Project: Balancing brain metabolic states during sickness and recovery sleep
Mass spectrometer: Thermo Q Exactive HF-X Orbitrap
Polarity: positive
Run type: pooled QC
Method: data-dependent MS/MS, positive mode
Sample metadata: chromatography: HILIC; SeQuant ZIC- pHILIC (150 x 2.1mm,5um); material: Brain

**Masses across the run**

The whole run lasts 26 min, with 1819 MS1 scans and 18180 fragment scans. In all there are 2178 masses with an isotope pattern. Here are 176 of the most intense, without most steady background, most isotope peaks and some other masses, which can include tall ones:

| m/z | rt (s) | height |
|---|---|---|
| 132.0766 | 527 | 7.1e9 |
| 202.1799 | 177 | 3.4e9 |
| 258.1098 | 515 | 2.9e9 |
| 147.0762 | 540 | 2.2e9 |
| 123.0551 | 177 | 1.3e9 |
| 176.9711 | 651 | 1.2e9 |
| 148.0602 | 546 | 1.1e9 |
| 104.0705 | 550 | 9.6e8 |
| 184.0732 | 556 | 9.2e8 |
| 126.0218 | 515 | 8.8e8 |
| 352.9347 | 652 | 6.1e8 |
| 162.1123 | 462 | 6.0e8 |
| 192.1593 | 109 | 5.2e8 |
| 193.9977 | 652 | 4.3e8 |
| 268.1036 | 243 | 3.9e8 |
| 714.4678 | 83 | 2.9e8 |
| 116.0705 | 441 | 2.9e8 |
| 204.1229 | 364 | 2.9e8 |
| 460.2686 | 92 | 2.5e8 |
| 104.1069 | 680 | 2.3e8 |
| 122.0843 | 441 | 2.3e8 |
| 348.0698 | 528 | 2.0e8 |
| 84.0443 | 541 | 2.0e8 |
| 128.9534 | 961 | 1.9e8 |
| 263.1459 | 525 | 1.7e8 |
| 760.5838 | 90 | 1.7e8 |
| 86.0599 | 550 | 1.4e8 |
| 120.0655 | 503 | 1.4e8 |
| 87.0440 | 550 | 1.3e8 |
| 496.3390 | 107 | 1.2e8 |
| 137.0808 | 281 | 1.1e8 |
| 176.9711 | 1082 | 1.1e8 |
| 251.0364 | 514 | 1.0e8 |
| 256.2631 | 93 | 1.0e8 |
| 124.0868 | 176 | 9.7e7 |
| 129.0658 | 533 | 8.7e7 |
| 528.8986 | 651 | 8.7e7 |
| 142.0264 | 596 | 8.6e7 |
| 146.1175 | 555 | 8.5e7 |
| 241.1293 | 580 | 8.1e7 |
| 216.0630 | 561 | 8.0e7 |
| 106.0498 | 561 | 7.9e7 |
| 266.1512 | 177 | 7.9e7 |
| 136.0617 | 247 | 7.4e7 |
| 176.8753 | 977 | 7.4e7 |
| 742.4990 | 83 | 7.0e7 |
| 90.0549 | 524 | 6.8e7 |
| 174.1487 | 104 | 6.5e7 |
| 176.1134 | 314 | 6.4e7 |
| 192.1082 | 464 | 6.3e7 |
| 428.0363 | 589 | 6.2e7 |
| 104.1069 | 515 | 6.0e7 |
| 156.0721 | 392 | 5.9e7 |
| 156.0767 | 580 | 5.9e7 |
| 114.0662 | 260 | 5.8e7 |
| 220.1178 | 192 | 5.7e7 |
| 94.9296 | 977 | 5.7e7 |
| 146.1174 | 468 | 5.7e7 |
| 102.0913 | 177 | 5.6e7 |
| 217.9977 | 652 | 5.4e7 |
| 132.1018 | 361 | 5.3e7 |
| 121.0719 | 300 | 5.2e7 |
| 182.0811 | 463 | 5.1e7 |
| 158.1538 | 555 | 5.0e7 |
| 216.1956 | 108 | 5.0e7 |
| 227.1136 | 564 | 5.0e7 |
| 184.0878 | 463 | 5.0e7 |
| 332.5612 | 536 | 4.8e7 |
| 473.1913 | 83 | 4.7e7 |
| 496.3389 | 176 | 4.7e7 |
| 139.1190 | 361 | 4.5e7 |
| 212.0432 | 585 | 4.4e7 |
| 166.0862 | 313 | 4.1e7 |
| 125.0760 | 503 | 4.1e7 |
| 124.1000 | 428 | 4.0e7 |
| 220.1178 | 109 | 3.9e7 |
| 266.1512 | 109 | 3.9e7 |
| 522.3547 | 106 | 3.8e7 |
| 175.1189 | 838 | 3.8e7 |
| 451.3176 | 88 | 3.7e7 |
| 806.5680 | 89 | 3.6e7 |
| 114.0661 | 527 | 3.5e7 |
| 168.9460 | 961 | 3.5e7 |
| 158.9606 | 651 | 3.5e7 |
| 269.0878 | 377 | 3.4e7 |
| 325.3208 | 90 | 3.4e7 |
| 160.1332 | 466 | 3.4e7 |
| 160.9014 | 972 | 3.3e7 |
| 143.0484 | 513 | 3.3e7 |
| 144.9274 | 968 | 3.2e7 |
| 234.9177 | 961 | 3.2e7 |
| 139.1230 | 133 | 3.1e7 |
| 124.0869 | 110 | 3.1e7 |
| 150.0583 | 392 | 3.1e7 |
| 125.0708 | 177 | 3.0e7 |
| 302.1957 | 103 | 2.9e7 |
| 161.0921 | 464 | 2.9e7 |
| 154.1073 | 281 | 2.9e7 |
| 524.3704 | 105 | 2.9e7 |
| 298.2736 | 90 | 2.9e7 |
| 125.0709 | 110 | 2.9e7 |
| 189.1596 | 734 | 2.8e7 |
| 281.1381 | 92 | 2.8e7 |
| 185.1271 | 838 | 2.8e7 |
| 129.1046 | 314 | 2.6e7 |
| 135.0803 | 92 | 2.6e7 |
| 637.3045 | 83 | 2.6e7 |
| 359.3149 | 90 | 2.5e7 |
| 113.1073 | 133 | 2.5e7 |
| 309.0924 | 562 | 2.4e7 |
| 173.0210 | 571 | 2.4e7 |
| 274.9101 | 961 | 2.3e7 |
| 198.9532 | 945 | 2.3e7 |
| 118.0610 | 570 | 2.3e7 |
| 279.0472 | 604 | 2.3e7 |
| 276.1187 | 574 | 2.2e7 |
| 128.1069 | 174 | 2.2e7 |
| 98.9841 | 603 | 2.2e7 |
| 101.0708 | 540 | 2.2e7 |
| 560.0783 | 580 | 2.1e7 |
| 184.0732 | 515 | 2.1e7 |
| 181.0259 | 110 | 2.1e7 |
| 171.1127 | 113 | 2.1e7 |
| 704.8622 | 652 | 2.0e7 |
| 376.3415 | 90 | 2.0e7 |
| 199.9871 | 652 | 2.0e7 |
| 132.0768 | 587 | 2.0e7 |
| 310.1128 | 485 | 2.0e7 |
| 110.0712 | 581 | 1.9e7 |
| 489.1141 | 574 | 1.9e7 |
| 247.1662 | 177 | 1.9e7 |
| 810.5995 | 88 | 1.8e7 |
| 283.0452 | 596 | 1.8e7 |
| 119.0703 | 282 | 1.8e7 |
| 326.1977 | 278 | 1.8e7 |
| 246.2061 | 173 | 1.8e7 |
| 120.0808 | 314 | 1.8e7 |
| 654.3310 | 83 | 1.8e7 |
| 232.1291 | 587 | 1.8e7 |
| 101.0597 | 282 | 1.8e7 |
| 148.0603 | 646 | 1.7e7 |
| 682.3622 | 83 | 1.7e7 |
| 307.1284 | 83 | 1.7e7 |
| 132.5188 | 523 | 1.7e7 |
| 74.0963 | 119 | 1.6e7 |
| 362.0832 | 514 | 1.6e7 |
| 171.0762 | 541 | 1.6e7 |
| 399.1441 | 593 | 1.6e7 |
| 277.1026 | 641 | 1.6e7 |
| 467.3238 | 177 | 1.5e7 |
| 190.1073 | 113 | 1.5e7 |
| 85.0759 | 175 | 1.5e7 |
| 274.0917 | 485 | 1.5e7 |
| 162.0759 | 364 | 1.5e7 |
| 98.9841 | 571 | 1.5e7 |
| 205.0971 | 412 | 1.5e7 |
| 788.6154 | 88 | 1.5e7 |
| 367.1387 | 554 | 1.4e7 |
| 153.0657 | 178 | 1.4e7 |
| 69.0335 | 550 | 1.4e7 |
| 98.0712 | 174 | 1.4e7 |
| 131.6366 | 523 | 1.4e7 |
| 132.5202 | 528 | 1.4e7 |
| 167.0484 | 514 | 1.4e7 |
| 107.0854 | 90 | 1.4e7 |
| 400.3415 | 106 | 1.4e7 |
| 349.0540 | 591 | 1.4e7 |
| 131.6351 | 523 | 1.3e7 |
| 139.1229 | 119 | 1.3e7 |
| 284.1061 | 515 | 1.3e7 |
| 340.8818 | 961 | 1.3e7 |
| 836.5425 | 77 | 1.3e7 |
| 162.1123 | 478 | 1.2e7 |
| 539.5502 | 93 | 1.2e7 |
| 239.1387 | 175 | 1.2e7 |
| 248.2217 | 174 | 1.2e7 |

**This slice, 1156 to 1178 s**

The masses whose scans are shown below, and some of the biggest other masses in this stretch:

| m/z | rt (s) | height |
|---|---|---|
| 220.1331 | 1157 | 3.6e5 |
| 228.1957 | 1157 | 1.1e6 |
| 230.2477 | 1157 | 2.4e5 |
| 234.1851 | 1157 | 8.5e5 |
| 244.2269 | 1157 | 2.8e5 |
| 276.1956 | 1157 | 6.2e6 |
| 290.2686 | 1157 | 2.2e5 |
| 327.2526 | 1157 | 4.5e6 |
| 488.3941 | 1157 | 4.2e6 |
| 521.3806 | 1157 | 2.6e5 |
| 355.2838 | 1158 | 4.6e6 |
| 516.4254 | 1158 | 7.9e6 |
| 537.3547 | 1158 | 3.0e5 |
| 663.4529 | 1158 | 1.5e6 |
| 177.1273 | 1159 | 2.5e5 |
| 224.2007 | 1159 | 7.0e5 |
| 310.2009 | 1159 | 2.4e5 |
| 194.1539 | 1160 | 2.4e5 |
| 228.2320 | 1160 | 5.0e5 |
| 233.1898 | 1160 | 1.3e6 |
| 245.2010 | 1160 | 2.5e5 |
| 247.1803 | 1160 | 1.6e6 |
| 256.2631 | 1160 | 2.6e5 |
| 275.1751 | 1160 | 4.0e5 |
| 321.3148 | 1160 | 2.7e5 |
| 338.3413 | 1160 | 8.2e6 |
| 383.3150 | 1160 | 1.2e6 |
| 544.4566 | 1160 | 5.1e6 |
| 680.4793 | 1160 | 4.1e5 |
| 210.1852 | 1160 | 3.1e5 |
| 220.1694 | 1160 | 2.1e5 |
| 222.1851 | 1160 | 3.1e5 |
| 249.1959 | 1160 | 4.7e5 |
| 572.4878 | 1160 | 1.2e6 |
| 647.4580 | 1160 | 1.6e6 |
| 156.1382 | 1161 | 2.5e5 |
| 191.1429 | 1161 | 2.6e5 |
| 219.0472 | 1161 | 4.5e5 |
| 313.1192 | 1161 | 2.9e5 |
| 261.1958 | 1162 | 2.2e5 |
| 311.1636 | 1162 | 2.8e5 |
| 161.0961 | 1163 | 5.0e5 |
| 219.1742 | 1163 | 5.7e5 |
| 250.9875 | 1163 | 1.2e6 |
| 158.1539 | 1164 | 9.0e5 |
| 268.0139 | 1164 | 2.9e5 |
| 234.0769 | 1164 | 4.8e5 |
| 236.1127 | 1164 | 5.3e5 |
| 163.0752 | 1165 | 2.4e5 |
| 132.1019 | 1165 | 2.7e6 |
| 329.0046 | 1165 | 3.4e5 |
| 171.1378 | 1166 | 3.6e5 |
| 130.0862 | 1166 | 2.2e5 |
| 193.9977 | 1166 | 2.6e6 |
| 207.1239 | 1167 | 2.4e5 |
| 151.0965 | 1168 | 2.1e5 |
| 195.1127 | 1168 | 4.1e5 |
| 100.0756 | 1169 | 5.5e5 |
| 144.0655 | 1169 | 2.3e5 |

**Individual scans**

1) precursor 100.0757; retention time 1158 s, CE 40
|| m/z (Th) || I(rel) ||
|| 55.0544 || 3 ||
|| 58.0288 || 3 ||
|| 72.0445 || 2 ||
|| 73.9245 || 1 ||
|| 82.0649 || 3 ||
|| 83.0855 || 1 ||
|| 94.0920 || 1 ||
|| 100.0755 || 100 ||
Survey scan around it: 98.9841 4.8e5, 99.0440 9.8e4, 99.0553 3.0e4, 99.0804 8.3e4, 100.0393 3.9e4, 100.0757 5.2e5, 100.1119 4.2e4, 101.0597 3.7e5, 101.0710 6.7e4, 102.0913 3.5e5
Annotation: Composition C5H10NO+; not identified further.
Annotated peaks:
55.0544 C4H7+
58.0288 C2H4NO+
72.0445 C3H6NO+
82.0649 C5H8N+
100.0755 C5H10NO+ precursor

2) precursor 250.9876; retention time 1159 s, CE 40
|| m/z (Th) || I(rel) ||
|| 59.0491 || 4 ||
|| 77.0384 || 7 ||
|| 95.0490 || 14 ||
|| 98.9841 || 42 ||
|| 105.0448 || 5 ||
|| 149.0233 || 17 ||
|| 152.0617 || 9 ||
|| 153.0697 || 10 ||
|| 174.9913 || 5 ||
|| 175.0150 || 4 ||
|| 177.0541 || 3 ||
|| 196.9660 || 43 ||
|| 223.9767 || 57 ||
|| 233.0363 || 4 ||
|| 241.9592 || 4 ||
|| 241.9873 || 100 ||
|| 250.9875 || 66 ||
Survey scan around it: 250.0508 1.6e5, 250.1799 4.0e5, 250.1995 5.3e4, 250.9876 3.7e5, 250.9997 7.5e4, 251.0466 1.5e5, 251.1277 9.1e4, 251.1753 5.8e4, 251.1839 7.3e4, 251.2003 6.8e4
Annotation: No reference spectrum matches. No confident formula. Losses from the precursor: HCN to 223.9767. The spectrum may be mixed.

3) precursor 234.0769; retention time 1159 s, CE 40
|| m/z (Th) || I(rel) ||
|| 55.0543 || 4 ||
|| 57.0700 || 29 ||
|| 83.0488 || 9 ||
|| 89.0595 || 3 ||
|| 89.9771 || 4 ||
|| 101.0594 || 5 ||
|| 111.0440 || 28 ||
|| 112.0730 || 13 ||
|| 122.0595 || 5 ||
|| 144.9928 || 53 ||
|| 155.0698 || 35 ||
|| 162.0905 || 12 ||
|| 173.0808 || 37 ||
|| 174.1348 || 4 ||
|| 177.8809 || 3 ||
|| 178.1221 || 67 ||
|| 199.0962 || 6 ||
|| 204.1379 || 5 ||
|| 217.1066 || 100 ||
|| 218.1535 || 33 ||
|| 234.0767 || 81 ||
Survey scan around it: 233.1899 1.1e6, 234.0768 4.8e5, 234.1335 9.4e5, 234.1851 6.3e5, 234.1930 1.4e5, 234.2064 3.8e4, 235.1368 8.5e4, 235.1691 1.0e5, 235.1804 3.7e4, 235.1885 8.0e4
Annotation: Best ion formula, uncertain: C7H17NNaO4S+. The spectrum may be mixed.

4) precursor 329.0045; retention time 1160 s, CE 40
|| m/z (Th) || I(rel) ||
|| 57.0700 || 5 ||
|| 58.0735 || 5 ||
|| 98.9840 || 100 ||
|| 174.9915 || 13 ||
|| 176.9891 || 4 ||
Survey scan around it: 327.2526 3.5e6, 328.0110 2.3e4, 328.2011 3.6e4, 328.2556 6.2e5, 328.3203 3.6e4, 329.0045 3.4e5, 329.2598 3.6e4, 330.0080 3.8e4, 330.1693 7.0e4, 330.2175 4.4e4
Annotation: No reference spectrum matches. Formula candidates: C6H11N4O8P2+ 0.44. Fragments with one fitting formula: 57.0700 C4H9+.

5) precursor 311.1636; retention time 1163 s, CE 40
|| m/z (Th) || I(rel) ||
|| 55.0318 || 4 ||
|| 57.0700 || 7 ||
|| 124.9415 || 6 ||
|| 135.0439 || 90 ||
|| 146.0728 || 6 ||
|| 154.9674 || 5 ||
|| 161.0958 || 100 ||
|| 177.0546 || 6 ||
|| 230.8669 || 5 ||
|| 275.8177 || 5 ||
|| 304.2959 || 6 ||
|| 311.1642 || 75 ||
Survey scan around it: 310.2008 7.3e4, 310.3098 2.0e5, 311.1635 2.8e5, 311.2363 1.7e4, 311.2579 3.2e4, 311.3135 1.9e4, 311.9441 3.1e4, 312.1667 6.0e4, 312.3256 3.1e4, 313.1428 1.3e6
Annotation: Avobenzone, COc1ccc(C(=O)CC(=O)c2ccc(C(C)(C)C)cc2)cc1; C20H22O3, [M+H]+. No standard was run. Likely class: Linear 1,3-diarylpropanoids.
Annotated peaks:
57.0700 C4H9+
135.0439 C8H7O2+ methylenedioxybenzyl or methoxybenzoyl
161.0958 C11H13O+
177.0546 C10H9O3+
311.1642 C20H23O3+ precursor
Candidates for C20H22O3 [M+H]+, with the chance of each:
Avobenzone, COc1ccc(C(=O)CC(=O)c2ccc(C(C)(C)C)cc2)cc1 95%
other 5%

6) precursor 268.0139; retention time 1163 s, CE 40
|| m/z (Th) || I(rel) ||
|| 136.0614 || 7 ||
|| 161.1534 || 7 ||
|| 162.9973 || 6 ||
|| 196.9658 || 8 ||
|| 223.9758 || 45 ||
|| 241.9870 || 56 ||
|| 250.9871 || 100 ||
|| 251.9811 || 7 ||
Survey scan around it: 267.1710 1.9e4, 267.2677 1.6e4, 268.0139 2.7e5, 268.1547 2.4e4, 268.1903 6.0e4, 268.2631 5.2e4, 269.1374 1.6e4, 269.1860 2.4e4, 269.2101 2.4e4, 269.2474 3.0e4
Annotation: Reads as inorganic or metal-containing ion.

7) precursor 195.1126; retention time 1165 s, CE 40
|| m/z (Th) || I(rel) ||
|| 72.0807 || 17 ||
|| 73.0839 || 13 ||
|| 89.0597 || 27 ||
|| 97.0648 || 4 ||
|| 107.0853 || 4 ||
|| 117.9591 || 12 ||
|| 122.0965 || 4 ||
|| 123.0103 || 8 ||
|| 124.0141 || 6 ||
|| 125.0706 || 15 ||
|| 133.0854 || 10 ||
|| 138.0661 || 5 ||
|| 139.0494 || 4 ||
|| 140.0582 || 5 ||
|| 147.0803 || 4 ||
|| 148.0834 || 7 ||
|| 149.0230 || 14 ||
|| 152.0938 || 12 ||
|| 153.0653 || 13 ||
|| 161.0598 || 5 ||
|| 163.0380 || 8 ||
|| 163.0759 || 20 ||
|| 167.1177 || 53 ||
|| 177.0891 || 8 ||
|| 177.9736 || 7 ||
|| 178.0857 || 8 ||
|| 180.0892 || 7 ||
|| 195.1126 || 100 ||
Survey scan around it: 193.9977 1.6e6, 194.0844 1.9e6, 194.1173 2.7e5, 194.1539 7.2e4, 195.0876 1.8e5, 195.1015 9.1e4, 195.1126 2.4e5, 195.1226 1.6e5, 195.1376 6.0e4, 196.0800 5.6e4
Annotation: Composition C10H15N2O2+; not identified further.
Annotated peaks:
72.0807 C4H10N+
97.0648 C6H9O+
107.0853 C8H11+
122.0965 C8H12N+
125.0706 C6H9N2O+
139.0494 C6H7N2O2+
152.0938 C8H12N2O+•
153.0653 C7H9N2O2+
167.1177 C9H15N2O+
178.0857 C10H12NO2+
180.0892 C9H12N2O2+•
195.1126 C10H15N2O2+ precursor
Candidates for C10H14N2O2 [M+H]+, with the chance of each:
O=C1C2CCCN2C(=O)C2CCCN12 14%
other 86%

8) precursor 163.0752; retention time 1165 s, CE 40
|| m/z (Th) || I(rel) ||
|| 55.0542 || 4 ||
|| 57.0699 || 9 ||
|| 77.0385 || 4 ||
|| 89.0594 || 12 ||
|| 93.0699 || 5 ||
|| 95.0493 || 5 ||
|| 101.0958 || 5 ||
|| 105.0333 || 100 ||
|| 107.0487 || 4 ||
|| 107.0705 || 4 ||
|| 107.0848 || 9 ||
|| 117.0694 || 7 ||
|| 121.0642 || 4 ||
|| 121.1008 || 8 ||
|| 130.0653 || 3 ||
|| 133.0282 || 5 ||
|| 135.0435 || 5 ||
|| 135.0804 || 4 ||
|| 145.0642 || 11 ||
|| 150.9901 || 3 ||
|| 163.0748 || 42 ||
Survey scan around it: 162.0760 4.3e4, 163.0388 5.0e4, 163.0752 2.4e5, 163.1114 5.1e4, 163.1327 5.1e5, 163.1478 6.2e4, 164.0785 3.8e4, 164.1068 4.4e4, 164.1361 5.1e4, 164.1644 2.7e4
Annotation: C10H11O2+; most likely C10H10O2 as [M+H]+. No structure assigned. Likely class: Organooxygen compounds.
Annotated peaks:
55.0542 C4H7+
77.0385 C6H5+
93.0699 C7H9+
95.0493 C6H7O+
105.0333 C7H5O+
107.0487 C7H7O+
107.0848 C8H11+
117.0694 C9H9+
121.0642 C8H9O+
133.0282 C8H5O2+
135.0435 C8H7O2+
145.0642 C10H9O+
163.0748 C10H11O2+ precursor
Candidates for C10H10O2 [M+H]+, with the chance of each:
Benzoylacetone, CC(=O)CC(=O)c1ccccc1 24%
Allyl benzoate, C=CCOC(=O)c1ccccc1 21%
other 55%

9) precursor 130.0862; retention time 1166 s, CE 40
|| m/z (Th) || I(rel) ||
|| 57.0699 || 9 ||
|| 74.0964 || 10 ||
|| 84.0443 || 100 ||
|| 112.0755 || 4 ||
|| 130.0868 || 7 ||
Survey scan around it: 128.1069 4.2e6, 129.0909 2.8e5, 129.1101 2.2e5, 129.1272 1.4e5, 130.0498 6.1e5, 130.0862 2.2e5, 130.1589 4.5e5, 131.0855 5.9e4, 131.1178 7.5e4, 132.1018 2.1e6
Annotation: Composition C6H12NO2+; not identified further.
Annotated peaks:
57.0699 C4H9+
74.0964 C4H12N+
84.0443 C4H6NO+
130.0868 C6H12NO2+ precursor

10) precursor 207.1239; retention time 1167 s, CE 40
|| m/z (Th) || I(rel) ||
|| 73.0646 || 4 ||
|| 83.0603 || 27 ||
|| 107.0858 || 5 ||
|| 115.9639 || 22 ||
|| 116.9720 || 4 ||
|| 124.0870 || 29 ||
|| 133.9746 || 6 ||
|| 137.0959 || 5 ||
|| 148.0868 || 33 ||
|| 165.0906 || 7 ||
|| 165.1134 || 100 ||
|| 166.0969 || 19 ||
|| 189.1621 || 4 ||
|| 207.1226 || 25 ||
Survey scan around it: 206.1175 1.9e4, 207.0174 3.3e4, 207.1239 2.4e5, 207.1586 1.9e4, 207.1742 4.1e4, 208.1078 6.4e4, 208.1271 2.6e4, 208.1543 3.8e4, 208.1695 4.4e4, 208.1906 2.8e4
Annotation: Composition C10H15N4O+; not identified further.
Annotated peaks:
73.0646 C4H9O+
83.0603 C4H7N2+
107.0858 C8H11+
124.0870 C6H10N3+
148.0868 C8H10N3+
165.1134 C8H13N4+
166.0969 C8H12N3O+
207.1226 C10H15N4O+ precursor

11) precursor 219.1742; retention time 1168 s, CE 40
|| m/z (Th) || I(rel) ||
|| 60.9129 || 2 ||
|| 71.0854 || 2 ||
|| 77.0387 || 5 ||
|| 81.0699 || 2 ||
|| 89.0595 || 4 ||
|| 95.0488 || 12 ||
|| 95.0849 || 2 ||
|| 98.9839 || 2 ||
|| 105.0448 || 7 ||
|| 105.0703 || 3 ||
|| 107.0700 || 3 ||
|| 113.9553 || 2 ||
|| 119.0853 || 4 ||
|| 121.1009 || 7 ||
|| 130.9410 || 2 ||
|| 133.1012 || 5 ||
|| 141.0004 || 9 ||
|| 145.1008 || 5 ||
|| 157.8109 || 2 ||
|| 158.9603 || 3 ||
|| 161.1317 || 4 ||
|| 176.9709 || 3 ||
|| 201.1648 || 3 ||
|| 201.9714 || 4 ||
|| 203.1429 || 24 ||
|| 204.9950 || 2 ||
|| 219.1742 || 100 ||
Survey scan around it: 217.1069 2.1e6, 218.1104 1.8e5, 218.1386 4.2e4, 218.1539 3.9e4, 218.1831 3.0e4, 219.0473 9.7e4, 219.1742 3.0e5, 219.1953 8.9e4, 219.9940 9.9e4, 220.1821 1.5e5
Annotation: Composition C15H23O+; not identified further. This scan alone may not settle the call.
Annotated peaks:
71.0854 C5H11+
77.0387 C6H5+
81.0699 C6H9+
95.0488 C6H7O+
95.0849 C7H11+
105.0703 C8H9+
119.0853 C9H11+
121.1009 C9H13+
133.1012 C10H13+
145.1008 C11H13+
161.1317 C12H17+
203.1429 C14H19O+
219.1742 C15H23O+ precursor

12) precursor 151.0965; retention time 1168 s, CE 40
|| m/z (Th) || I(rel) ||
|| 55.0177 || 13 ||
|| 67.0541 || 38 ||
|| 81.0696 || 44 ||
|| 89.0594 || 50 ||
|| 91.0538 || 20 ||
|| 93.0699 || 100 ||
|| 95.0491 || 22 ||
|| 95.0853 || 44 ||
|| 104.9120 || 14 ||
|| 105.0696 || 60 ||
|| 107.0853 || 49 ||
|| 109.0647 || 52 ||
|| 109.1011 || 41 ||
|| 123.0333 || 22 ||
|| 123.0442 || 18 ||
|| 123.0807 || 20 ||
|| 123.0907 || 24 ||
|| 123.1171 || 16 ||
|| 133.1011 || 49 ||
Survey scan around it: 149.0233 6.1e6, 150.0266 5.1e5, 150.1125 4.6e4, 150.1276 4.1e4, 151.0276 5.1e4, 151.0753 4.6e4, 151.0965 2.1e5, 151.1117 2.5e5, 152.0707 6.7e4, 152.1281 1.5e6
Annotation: C6H15O4+; most likely C6H14O4 as [M+H]+. No structure assigned. Some main peaks are unassigned, so the spectrum may be mixed. The spectrum may be mixed.

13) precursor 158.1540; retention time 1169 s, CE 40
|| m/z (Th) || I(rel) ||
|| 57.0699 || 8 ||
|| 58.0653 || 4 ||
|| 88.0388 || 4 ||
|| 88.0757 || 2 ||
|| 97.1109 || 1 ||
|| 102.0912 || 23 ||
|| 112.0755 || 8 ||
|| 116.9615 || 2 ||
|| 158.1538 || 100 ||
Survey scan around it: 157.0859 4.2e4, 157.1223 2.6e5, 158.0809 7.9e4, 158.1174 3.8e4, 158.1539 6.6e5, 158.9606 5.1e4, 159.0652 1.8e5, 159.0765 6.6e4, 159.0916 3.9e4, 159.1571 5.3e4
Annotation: C9H20NO+; most likely C9H19NO as [M+H]+. No structure assigned.
Annotated peaks:
57.0699 C4H9+
58.0653 C3H8N+
88.0757 C4H10NO+
102.0912 C5H12NO+
158.1538 C9H20NO+ precursor

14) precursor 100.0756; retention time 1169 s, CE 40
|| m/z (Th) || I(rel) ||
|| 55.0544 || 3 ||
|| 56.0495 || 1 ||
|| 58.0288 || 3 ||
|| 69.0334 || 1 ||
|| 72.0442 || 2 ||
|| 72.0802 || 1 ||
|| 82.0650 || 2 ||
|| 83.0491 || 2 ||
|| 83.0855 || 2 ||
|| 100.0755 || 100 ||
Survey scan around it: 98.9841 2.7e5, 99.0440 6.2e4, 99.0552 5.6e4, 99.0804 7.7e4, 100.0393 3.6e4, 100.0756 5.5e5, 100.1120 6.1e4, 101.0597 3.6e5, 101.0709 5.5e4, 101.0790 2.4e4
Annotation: Composition C5H10NO+; not identified further.
Annotated peaks:
55.0544 C4H7+
56.0495 C3H6N+
58.0288 C2H4NO+
69.0334 C4H5O+
72.0442 C3H6NO+
72.0802 C4H10N+
82.0650 C5H8N+
83.0491 C5H7O+
100.0755 C5H10NO+ precursor

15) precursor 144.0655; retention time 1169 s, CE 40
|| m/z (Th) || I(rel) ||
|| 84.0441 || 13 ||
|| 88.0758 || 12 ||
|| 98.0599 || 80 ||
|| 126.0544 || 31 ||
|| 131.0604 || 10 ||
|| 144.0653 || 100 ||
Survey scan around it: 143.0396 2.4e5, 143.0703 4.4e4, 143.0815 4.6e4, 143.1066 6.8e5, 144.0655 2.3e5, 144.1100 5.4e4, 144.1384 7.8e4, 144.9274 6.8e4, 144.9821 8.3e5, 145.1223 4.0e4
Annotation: C6H10NO3+; most likely C6H9NO3 as [M+H]+. No structure assigned.
Annotated peaks:
84.0441 C4H6NO+
88.0758 C4H10NO+
98.0599 C5H8NO+
126.0544 C6H8NO2+
144.0653 C6H10NO3+ precursor

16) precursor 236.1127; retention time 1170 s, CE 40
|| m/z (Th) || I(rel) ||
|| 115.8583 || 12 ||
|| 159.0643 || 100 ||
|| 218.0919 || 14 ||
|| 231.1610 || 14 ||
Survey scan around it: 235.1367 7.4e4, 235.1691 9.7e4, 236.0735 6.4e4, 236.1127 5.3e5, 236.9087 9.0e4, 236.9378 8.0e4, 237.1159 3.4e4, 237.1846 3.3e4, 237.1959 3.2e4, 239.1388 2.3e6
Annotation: Tentatively triacetin, CC(=O)OCC(COC(C)=O)OC(C)=O or a related isomer (C9H14O6, [M+NH4]+).
Annotated peaks:
159.0643 C7H11O4+
Candidates for C9H14O6 [M+NH4]+, with the chance of each:
triacetin, CC(=O)OCC(COC(C)=O)OC(C)=O 41%
other 59%

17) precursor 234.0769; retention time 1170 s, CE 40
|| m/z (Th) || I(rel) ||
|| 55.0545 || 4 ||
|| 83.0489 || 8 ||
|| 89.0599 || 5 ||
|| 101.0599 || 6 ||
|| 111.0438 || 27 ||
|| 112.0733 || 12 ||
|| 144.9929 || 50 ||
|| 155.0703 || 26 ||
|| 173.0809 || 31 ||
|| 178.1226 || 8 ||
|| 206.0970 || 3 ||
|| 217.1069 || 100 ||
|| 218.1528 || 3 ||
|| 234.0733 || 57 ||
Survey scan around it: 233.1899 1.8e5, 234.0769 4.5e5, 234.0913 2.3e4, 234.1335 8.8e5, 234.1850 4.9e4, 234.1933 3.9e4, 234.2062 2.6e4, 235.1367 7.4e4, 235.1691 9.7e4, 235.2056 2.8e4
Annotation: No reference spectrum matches. No confident formula. Fragments with one fitting formula: 155.0703 C8H11O3+, 111.0438 C6H7O2+, 101.0599 C5H9O2+, 83.0489 C5H7O+. The spectrum may be mixed.

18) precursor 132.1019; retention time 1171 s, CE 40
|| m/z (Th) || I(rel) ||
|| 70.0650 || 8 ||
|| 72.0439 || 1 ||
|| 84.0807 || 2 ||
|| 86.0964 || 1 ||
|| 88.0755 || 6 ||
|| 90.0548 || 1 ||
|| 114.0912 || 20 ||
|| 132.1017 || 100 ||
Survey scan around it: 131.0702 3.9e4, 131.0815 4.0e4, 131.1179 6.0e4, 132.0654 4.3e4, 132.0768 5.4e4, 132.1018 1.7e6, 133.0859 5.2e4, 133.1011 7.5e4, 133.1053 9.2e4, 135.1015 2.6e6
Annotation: Level 3: C6H13NO2 | [M+H]+ | 4-(2-Hydroxyethyl)morpholine or isomer | OCCN1CCOCC1.
Annotated peaks:
70.0650 C4H8N+
84.0807 C5H10N+
86.0964 C5H12N+
88.0755 C4H10NO+
114.0912 C6H12NO+
132.1017 C6H14NO2+ precursor

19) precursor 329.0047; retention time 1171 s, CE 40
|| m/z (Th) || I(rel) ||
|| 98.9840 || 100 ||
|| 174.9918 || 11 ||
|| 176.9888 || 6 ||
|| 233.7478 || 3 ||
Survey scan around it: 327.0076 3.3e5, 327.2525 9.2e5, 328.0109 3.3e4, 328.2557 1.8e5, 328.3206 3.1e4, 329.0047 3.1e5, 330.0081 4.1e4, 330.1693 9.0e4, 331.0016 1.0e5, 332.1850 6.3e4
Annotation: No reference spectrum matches. Formula candidates: C6H11N4O8P2+ 0.32.

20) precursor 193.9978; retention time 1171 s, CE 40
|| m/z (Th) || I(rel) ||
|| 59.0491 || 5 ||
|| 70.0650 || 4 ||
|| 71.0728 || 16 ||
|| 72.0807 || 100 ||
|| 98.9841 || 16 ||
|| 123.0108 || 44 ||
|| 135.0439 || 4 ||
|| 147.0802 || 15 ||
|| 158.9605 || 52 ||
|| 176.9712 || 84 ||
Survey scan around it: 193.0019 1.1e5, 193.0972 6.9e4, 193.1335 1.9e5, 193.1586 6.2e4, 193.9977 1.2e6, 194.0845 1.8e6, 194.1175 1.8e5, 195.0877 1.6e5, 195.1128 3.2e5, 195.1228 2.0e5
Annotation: CH10NO6P2+; most likely CH6O6P2 as [M+NH4]+. No structure assigned. The spectrum may be mixed.

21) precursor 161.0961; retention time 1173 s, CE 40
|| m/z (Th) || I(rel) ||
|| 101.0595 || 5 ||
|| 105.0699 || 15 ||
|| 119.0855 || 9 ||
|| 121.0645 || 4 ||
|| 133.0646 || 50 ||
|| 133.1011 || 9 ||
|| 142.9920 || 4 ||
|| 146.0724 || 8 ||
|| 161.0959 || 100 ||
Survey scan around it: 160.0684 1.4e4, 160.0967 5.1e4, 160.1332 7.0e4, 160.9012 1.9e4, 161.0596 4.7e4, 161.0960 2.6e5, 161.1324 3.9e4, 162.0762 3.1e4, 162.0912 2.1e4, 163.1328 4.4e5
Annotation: Composition C11H13O+; not identified further.
Annotated peaks:
105.0699 C8H9+
119.0855 C9H11+
121.0645 C8H9O+
133.0646 C9H9O+
133.1011 C10H13+
146.0724 C10H10O+•
161.0959 C11H13O+ precursor

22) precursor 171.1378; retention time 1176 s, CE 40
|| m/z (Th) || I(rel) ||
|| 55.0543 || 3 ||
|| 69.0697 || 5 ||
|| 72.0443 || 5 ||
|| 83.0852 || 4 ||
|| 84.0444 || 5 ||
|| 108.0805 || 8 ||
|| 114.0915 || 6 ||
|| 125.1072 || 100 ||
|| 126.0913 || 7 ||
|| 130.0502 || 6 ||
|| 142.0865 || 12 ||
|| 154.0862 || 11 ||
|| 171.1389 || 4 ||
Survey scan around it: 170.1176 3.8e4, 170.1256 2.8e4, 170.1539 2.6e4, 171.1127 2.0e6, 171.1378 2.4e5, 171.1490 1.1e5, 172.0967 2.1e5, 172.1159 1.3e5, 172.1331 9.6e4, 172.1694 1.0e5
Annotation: Best ion formula, uncertain: C10H19O2+. The spectrum may be mixed.

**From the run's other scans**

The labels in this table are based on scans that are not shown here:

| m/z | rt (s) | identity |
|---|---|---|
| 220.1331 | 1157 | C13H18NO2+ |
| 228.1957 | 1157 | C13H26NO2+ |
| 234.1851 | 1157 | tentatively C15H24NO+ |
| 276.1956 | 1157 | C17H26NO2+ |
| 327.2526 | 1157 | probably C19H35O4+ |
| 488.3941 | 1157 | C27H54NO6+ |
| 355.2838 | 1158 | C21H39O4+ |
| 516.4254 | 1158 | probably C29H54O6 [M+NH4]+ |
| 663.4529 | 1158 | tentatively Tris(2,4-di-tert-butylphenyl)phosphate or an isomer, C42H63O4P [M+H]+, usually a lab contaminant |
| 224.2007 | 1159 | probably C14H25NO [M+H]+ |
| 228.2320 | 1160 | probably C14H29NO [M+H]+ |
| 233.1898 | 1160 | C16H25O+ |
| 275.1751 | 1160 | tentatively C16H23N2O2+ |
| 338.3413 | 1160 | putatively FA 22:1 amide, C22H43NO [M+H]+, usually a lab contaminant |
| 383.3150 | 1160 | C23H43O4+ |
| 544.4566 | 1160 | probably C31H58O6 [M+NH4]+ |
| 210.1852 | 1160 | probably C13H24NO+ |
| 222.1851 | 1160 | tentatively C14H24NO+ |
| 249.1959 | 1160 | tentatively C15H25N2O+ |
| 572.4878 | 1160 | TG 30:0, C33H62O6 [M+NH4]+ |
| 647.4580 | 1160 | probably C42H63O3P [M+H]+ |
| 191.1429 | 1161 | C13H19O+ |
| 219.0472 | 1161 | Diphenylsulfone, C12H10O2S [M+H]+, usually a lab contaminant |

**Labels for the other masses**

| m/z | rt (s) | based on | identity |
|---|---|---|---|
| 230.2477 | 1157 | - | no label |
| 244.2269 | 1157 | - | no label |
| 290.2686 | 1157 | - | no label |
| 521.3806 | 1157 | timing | probably [M+Na]+ of the molecule that gives 516.4254 (C29H54O6) |
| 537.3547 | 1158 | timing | probably [M+K]+ of the molecule that gives 516.4254 (C29H54O6) |
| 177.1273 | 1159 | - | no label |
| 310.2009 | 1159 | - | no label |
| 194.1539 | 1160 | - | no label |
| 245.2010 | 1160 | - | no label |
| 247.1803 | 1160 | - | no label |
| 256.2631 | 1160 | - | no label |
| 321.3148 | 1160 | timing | probably [M+H-NH3]+ of the molecule that gives 338.3413 (putatively FA 22:1 amide), usually a lab contaminant |
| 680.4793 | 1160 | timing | probably [M+NH4]+ of the molecule that gives 663.4529 (tentatively Tris(2,4-di-tert-butylphenyl)phosphate or an isomer), usually a lab contaminant |
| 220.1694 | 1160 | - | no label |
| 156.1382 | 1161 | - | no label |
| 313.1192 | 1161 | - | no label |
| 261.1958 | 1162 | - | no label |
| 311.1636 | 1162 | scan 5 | Avobenzone, C20H22O3 [M+H]+ |
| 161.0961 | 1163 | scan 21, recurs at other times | C11H13O+ (perhaps background, or a peak's tail) |
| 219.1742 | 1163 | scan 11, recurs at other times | probably C15H23O+ (perhaps background, or a peak's tail) |
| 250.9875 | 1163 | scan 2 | no label |
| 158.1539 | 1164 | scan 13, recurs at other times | probably C9H19NO [M+H]+ (perhaps background, or a peak's tail) |
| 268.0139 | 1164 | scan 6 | probably an inorganic or metal-containing ion |
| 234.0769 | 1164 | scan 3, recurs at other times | tentatively C7H17NNaO4S+ (the spectrum may be mixed) (perhaps background, or a peak's tail) |
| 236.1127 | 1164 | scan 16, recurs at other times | tentatively triacetin or an isomer, C9H14O6 [M+NH4]+ (perhaps background, or a peak's tail) |
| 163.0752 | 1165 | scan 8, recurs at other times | probably C10H10O2 [M+H]+ (perhaps background, or a peak's tail) |
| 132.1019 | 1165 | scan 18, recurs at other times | tentatively 4-(2-Hydroxyethyl)morpholine or an isomer, C6H13NO2 [M+H]+, usually a lab contaminant (perhaps background, or a peak's tail) |
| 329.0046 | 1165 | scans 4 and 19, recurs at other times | no label (perhaps background, or a peak's tail) |
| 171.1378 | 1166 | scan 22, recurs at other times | tentatively C10H19O2+ (the spectrum may be mixed) (perhaps background, or a peak's tail) |
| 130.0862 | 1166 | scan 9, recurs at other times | C6H12NO2+ (perhaps background, or a peak's tail) |
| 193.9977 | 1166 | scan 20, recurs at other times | probably CH6O6P2 [M+NH4]+ (the spectrum may be mixed) (perhaps background, or a peak's tail) |
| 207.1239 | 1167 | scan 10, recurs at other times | C10H15N4O+ (perhaps background, or a peak's tail) |
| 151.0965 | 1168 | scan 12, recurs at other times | probably C6H14O4 [M+H]+ (the spectrum may be mixed) (perhaps background, or a peak's tail) |
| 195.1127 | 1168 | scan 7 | C10H15N2O2+ |
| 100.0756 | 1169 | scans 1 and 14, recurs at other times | C5H10NO+ (perhaps background, or a peak's tail) |
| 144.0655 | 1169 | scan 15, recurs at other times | probably C6H9NO3 [M+H]+ (perhaps background, or a peak's tail) |

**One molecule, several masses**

- At 1158 s, 2 masses probably come from one molecule, tentatively Tris(2,4-di-tert-butylphenyl)phosphate or an isomer (C42H63O4P), usually a lab contaminant: 663.4529 [M+H]+ and 680.4793 [M+NH4]+.
- At 1158 s, 3 masses probably come from one molecule, C29H54O6: 516.4254 [M+NH4]+, 521.3806 [M+Na]+ and 537.3547 [M+K]+.
- At 1160 s, 2 masses probably come from one molecule, putatively FA 22:1 amide (C22H43NO), usually a lab contaminant: 338.3413 [M+H]+ and 321.3148 [M+H-NH3]+.